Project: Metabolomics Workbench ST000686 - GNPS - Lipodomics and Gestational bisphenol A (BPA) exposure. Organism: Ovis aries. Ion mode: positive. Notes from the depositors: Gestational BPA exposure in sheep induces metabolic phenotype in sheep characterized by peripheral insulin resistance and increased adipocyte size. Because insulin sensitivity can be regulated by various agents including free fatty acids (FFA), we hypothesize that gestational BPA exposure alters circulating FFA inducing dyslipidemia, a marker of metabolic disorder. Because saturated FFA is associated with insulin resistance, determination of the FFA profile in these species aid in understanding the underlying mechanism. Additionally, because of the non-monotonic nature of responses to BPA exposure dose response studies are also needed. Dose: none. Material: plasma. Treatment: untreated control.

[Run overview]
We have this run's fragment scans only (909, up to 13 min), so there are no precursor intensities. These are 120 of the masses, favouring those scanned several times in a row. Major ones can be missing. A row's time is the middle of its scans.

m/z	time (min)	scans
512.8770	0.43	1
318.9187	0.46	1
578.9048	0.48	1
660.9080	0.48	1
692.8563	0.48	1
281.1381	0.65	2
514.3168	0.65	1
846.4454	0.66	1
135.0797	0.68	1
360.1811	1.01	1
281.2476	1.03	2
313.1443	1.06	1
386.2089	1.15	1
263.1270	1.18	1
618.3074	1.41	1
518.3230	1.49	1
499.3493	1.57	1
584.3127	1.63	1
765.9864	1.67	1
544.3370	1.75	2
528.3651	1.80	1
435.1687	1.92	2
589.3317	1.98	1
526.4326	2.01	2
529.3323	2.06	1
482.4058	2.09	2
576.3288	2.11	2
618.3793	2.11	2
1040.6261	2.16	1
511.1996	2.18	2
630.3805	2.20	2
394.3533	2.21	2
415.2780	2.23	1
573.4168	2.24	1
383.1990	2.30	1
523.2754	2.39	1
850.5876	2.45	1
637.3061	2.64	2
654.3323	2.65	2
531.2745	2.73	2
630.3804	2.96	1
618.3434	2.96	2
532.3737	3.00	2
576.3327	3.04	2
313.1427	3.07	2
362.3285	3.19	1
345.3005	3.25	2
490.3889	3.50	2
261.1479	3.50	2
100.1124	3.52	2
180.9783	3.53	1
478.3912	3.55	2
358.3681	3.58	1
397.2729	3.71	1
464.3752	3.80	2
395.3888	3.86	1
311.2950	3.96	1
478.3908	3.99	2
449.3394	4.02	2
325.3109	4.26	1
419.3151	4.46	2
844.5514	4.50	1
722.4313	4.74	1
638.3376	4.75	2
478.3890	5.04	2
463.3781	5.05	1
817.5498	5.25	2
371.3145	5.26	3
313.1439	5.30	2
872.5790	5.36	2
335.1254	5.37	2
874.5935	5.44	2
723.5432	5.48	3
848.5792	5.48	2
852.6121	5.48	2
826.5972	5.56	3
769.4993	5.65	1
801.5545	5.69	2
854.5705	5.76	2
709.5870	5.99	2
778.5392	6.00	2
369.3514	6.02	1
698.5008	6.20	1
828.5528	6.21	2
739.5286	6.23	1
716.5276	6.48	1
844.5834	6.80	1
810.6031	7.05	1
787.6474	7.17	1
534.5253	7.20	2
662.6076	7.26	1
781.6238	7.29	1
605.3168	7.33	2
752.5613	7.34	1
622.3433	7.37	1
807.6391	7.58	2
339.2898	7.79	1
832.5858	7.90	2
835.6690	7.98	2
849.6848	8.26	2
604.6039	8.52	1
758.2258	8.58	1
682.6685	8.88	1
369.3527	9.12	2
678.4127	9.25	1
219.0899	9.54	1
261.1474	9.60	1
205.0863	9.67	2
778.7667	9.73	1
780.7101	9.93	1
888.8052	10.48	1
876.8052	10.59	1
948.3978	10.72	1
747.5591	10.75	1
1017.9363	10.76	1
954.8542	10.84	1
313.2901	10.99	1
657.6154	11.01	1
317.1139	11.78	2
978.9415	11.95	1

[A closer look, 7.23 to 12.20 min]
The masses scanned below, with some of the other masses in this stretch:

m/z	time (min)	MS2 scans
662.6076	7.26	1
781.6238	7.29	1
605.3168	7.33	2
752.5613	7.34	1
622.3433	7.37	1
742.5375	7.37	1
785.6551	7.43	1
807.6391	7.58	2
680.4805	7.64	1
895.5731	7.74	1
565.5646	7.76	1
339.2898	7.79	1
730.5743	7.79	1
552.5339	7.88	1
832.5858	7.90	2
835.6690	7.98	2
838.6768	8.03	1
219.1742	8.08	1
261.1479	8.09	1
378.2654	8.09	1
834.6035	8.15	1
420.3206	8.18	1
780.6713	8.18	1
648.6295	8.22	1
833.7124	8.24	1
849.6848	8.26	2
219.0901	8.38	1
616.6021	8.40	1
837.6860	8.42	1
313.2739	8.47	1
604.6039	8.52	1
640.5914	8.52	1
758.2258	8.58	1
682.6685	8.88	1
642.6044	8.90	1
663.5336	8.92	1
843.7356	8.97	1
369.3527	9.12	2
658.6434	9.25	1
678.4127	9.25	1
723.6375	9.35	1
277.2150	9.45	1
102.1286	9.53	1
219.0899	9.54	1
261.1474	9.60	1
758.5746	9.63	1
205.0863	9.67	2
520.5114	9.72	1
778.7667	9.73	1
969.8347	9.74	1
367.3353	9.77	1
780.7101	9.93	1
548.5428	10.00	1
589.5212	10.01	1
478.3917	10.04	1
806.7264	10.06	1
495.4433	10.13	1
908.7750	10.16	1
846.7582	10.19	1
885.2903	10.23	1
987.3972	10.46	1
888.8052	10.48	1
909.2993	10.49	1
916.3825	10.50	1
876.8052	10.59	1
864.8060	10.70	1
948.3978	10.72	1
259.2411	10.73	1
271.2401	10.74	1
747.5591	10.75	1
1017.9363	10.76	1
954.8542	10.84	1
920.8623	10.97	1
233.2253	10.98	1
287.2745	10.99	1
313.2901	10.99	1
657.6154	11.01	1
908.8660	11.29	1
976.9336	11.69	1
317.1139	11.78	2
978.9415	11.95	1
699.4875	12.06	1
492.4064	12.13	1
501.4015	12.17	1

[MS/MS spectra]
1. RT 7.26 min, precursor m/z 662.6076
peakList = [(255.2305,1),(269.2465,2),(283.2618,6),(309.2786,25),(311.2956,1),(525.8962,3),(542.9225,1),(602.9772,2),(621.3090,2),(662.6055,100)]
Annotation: Ranked ion formulas (unconfirmed): C42H80NO4+, score 0.43. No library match.

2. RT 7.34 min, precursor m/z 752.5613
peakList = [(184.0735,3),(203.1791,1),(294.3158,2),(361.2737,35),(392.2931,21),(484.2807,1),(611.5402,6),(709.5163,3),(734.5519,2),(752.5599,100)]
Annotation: Ion formula C43H79NO7P+; adduct and structure open.
Fragment ions:
- 752.5599 C43H79NO7P+ precursor
- 734.5519 C43H77NO6P+ loss of H2O
- 709.5163 C41H74O7P+ loss of C2H5N
- 611.5402 C41H71O3+
- 484.2807 C25H43NO6P+
- 361.2737 C23H37O3+
- 294.3158 C20H40N+
- 203.1791 C15H23+
- 184.0735 C5H15NO4P+

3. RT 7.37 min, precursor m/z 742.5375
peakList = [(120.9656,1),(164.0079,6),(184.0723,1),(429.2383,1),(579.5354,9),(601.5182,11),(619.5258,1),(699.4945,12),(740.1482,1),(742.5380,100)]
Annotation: Ion formula C39H78NNaO8P+; adduct and structure open. Class: Glycerophospholipids.
Fragment ions:
- 742.5380 C39H78NNaO8P+ precursor
- 699.4945 C37H73NaO8P+ loss of C2H5N
- 619.5258 C37H72NaO5+
- 601.5182 C37H70NaO4+
- 429.2383 C20H39NaO6P+
- 164.0079 C2H8NNaO4P+

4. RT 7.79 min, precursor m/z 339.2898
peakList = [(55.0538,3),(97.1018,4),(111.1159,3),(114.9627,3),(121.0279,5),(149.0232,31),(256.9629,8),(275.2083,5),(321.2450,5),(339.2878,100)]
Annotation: Tentative composition C21H39O3+.

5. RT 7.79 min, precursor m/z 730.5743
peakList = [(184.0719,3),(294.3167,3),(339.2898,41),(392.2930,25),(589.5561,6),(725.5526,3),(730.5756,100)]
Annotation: Ion formula C41H81NO7P+; adduct and structure open.
Fragment ions:
- 730.5756 C41H81NO7P+ precursor
- 589.5561 C39H73O3+
- 339.2898 C21H39O3+
- 294.3167 C20H40N+
- 184.0719 C5H15NO4P+

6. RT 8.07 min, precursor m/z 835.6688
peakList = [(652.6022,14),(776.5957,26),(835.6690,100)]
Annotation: Likely the lipid SM 42:2;O2 (C47H93N2O6P, [M+Na]+).
Fragment ions:
- 835.6690 C47H93N2NaO6P+ precursor
- 776.5957 C44H84NNaO6P+ loss of C3H9N

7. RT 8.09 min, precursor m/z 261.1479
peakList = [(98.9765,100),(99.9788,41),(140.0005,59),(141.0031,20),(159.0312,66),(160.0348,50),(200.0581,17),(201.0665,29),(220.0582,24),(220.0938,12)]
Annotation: Tentative composition C16H21O3+. May be an in-source fragment.

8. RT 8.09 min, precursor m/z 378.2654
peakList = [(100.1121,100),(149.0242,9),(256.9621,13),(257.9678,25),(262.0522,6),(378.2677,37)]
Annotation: Ion C22H36NO4+, likely [M+H]+ of C22H35NO4; structure open.
Fragment ions:
- 378.2677 C22H36NO4+ precursor
- 149.0242 C8H5O3+
- 100.1121 C6H14N+

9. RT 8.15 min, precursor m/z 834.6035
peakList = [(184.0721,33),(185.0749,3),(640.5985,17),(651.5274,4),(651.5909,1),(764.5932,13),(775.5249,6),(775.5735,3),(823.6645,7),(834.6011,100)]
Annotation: Likely the lipid PC 40:6 (C48H84NO8P, [M+H]+). A better scan would help confirm this.
Fragment ions:
- 834.6011 C48H85NO8P+ precursor
- 775.5249 C45H76O8P+ loss of C3H9N
- 764.5932 C45H83NO6P+ loss of C3H2O2
- 651.5909 C41H79O5+
- 184.0721 C5H15NO4P+

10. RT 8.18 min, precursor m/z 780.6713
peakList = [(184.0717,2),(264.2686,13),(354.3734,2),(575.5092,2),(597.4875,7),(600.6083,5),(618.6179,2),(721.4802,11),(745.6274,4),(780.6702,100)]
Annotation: Ion C47H90NO7+, likely [M+H-H2O]+ of C47H91NO8; structure open.
Fragment ions:
- 780.6702 C47H90NO7+ precursor
- 745.6274 C47H85O6+ loss of H2O + NH3
- 618.6179 C41H80NO2+
- 600.6083 C41H78NO+
- 354.3734 C23H48NO+
- 264.2686 C18H34N+

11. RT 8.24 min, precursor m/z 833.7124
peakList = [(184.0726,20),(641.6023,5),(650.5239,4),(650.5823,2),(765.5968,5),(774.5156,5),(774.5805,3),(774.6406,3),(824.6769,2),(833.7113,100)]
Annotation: Ion C47H98N2O7P+, likely [M+H]+ of C47H97N2O7P; structure open.
Fragment ions:
- 833.7113 C47H98N2O7P+ precursor
- 774.6406 C44H89NO7P+ loss of C3H9N
- 650.5823 C37H81NO5P+
- 184.0726 C5H15NO4P+

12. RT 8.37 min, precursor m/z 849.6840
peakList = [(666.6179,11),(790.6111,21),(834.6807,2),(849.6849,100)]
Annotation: Likely the lipid SM 43:2;O2 (C48H95N2O6P, [M+Na]+).
Fragment ions:
- 849.6849 C48H95N2NaO6P+ precursor
- 790.6111 C45H86NNaO6P+ loss of C3H9N

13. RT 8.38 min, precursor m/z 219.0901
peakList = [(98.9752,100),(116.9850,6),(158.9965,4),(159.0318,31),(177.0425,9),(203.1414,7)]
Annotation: Reads as metal adduct ion.

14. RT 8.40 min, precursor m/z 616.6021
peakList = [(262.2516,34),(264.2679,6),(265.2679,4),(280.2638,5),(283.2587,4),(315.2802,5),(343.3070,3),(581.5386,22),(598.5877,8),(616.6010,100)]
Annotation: Likely the lipid Cer 41:2;O2 (C41H79NO3, [M+H-H2O]+).
Fragment ions:
- 616.6010 C41H78NO2+ precursor
- 598.5877 C41H76NO+ loss of H2O
- 280.2638 C18H34NO+
- 264.2679 C18H34N+
- 262.2516 C18H32N+

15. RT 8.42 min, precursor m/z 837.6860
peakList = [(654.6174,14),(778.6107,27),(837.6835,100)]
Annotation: Likely the lipid SM 42:1;O2 (C47H95N2O6P, [M+Na]+).
Fragment ions:
- 837.6835 C47H95N2NaO6P+ precursor
- 778.6107 C44H86NNaO6P+ loss of C3H9N

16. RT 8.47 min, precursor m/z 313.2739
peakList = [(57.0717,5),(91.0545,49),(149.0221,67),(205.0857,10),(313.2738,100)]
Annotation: Ion formula C19H37O3+; adduct and structure open. May be an in-source fragment.

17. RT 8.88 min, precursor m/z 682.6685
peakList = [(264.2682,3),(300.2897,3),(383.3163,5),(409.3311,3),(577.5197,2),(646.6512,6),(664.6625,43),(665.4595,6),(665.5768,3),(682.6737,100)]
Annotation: A weak lead: Cer 43:0;O3, C43H87NO4, [M+H]+.
Fragment ions:
- 682.6737 C43H88NO4+ precursor
- 664.6625 C43H86NO3+ loss of H2O
- 646.6512 C43H84NO2+ loss of 2 H2O
- 300.2897 C18H38NO2+
- 264.2682 C18H34N+

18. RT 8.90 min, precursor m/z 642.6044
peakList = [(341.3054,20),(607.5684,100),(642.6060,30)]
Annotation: The fragments point to diacylglycerol: DG 18:0_18:0, C39H76O5, [M+NH4]+.
Fragment ions:
- 642.6060 C39H80NO5+ precursor
- 607.5684 C39H75O4+ loss of H2O + NH3
- 341.3054 C21H41O3+

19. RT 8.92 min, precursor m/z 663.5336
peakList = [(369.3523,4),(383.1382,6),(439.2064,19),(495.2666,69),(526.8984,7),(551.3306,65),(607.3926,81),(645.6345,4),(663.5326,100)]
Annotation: Comes out with scan 18, and together they fit one molecule, C39H76O5, as [M+NH4]+ there and [M+K]+ here. That would make the ion C39H76KO5+.

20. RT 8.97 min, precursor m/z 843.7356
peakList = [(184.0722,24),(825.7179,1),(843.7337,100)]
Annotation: Ion C49H100N2O6P+, likely [M+H]+ of C49H99N2O6P; structure open.
Fragment ions:
- 843.7337 C49H100N2O6P+ precursor
- 825.7179 C49H98N2O5P+ loss of H2O
- 184.0722 C5H15NO4P+

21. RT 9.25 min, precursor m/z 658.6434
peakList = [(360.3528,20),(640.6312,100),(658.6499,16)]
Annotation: Ion C42H85NNaO2+, likely [M+Na]+ of C42H85NO2; structure open. This ion alone may not settle the call.
Fragment ions:
- 658.6499 C42H85NNaO2+ precursor
- 640.6312 C42H83NNaO+ loss of H2O

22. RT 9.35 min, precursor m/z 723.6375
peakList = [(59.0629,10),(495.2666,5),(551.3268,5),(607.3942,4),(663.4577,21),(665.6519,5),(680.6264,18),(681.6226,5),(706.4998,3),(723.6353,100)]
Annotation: Neutral losses: C2H2O to 681.6226, HNCO to 680.6264. No confident formula. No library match.

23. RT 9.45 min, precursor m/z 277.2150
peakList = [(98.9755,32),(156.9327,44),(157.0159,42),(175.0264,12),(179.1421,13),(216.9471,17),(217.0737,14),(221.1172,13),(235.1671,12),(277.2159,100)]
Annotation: Ion formula C18H29O2+; adduct and structure open. A better scan would help confirm this.

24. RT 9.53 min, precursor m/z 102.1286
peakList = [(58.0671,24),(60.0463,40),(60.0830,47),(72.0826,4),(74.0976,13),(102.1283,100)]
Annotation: Tentative composition C6H16N+.

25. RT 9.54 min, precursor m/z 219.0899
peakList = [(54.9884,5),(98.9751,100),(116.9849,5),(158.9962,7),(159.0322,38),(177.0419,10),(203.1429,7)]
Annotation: Reads as metal adduct ion.

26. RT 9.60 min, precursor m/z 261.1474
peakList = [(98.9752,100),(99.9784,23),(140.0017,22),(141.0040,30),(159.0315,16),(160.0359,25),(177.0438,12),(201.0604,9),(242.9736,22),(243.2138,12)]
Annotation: Tentative composition C16H21O3+. This spectrum alone may not be enough to confirm it.

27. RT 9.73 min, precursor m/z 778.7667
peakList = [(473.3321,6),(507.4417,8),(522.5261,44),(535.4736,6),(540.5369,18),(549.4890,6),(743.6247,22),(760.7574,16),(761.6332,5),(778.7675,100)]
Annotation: Tentative composition C50H100NO4+.
Possible structures for C50H99NO4 [M+H]+ (probability):
- CCCCCCCCCCCCCCCC(=O)NC(COC(=O)CCCCCCCCCCCCCCC)C(O)CCCCCCCCCCCCCCC (in silico), p=12%
- other, p=88%
Fragment ions:
- 778.7675 C50H100NO4+ precursor
- 760.7574 C50H98NO3+ loss of H2O
- 540.5369 C34H70NO3+
- 522.5261 C34H68NO2+

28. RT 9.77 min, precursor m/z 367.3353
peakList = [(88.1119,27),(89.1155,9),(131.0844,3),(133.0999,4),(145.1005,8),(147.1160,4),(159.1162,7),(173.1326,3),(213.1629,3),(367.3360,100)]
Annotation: Fragments with one fitting formula: 173.1326 C13H17+, 88.1119 C5H14N+. No confident formula. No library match.

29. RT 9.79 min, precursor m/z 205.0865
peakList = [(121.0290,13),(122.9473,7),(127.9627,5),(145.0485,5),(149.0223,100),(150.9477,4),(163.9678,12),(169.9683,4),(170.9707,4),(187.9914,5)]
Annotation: Likely Monobutyl phthalate, CCCCOC(=O)c1ccccc1C(=O)O or a close isomer (C12H14O4, [M+H-H2O]+). Class: Benzene and substituted derivatives.
Possible structures for C12H14O4 [M+H-H2O]+ (probability):
- Monobutyl phthalate, CCCCOC(=O)c1ccccc1C(=O)O, p=38%
- other, p=62%
Fragment ions:
- 149.0223 C8H5O3+ loss of C4H8
- 121.0290 C7H5O2+ loss of C5H8O

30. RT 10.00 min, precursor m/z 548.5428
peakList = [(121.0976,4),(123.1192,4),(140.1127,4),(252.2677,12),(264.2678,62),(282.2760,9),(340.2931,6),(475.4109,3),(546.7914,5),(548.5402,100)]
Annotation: Fragments are those of a ceramide. Mass fits Cer 18:1;O2/18:0, C36H71NO3, as [M+H-H2O]+.
Fragment ions:
- 548.5402 C36H70NO2+ precursor
- 264.2678 C18H34N+
- 252.2677 C17H34N+

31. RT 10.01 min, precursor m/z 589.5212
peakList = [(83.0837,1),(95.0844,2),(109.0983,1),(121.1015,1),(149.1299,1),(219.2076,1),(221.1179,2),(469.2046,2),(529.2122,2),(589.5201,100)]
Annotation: Tentative composition C38H69O4+.

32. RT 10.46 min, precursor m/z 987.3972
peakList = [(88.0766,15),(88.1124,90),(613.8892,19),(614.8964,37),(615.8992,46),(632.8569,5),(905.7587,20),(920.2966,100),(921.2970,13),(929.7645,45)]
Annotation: Fragments with one fitting formula: 88.1124 C5H14N+, 88.0766 C4H10NO+. No confident formula. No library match.

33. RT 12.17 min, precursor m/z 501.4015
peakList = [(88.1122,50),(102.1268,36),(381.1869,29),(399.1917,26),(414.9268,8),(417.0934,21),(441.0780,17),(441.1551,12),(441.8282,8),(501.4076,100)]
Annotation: Fragments with one fitting formula: 102.1268 C6H16N+, 88.1122 C5H14N+. No confident formula. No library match.

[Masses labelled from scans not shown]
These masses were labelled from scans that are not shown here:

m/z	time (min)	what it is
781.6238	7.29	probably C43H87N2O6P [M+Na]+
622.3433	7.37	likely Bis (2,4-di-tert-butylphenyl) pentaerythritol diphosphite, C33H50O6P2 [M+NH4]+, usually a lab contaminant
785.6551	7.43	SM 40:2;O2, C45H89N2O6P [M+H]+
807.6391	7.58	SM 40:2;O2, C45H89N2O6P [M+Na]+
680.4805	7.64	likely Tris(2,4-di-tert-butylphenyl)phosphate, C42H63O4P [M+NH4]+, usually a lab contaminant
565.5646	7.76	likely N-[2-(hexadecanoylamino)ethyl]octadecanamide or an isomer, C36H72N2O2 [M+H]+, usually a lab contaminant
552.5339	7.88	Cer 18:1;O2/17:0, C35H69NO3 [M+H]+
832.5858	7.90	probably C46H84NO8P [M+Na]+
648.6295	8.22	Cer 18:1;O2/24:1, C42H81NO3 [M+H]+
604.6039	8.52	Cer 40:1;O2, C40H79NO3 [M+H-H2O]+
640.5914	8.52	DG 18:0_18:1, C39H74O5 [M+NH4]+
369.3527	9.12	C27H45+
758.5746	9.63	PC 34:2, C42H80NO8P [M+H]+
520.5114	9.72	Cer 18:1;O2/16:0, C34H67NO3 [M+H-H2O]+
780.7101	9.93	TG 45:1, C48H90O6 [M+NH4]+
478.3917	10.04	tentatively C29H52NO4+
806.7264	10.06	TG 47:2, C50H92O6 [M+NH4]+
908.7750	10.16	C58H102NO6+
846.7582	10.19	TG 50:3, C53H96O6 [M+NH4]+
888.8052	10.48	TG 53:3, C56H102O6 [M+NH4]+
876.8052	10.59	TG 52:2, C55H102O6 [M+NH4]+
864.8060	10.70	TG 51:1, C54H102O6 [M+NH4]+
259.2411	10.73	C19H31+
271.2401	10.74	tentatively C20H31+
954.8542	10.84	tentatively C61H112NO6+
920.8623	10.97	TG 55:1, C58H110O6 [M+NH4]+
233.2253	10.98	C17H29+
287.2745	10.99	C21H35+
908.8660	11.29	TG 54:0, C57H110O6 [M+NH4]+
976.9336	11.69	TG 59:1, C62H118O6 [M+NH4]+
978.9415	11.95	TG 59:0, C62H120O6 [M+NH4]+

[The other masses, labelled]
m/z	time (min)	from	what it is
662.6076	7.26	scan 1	unassigned
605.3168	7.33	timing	probably [M+H]+ of the molecule that gives 622.3433 (C33H50O6P2), usually a lab contaminant
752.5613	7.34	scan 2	C43H79NO7P+
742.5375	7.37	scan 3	C39H78NNaO8P+
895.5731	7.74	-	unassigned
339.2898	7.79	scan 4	tentatively C21H39O3+
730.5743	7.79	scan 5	C41H81NO7P+
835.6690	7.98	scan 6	likely SM 42:2;O2, C47H93N2O6P [M+Na]+
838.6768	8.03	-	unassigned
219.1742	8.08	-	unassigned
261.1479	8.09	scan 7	tentatively C16H21O3+
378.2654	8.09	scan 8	probably C22H35NO4 [M+H]+
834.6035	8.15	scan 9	likely PC 40:6, C48H84NO8P [M+H]+
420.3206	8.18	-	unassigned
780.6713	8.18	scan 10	probably C47H91NO8 [M+H-H2O]+
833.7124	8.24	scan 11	probably C47H97N2O7P [M+H]+
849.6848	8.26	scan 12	likely SM 43:2;O2, C48H95N2O6P [M+Na]+
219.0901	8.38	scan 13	probably a metal adduct ion
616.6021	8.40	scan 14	likely Cer 41:2;O2, C41H79NO3 [M+H-H2O]+
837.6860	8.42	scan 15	likely SM 42:1;O2, C47H95N2O6P [M+Na]+
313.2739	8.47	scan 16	probably C19H37O3+
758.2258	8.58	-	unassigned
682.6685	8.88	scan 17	tentatively Cer 43:0;O3, C43H87NO4 [M+H]+
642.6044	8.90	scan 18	DG 18:0_18:0, C39H76O5 [M+NH4]+
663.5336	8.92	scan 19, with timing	probably [M+K]+ of the molecule that gives 642.6044 (DG 18:0_18:0)
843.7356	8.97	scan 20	probably C49H99N2O6P [M+H]+
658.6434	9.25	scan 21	probably C42H85NO2 [M+Na]+
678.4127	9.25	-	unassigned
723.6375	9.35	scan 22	unassigned
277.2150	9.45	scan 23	probably C18H29O2+
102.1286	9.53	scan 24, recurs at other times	tentatively C6H16N+ (perhaps background, or a peak's tail)
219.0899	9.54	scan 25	probably a metal adduct ion
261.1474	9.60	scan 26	tentatively C16H21O3+
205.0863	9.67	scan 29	likely Monobutyl phthalate or an isomer, C12H14O4 [M+H-H2O]+, usually a lab contaminant
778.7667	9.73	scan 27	tentatively C50H100NO4+
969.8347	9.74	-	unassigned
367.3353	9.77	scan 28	unassigned
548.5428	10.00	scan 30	Cer 18:1;O2/18:0, C36H71NO3 [M+H-H2O]+
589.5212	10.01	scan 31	tentatively C38H69O4+
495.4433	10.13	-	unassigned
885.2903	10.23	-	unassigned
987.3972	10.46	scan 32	unassigned
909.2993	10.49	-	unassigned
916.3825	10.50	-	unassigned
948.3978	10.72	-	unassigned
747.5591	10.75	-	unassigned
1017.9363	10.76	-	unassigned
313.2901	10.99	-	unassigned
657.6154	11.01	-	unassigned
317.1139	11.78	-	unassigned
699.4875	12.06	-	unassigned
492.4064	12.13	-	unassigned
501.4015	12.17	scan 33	unassigned

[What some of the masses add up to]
- At 7.37 min, 2 masses probably come from one molecule, likely Bis (2,4-di-tert-butylphenyl) pentaerythritol diphosphite (C33H50O6P2), usually a lab contaminant: 622.3433 [M+NH4]+ and 605.3168 [M+H]+.
- At 8.90 min, 2 masses probably come from one molecule, DG 18:0_18:0 (C39H76O5): 642.6044 [M+NH4]+ and 663.5336 [M+K]+.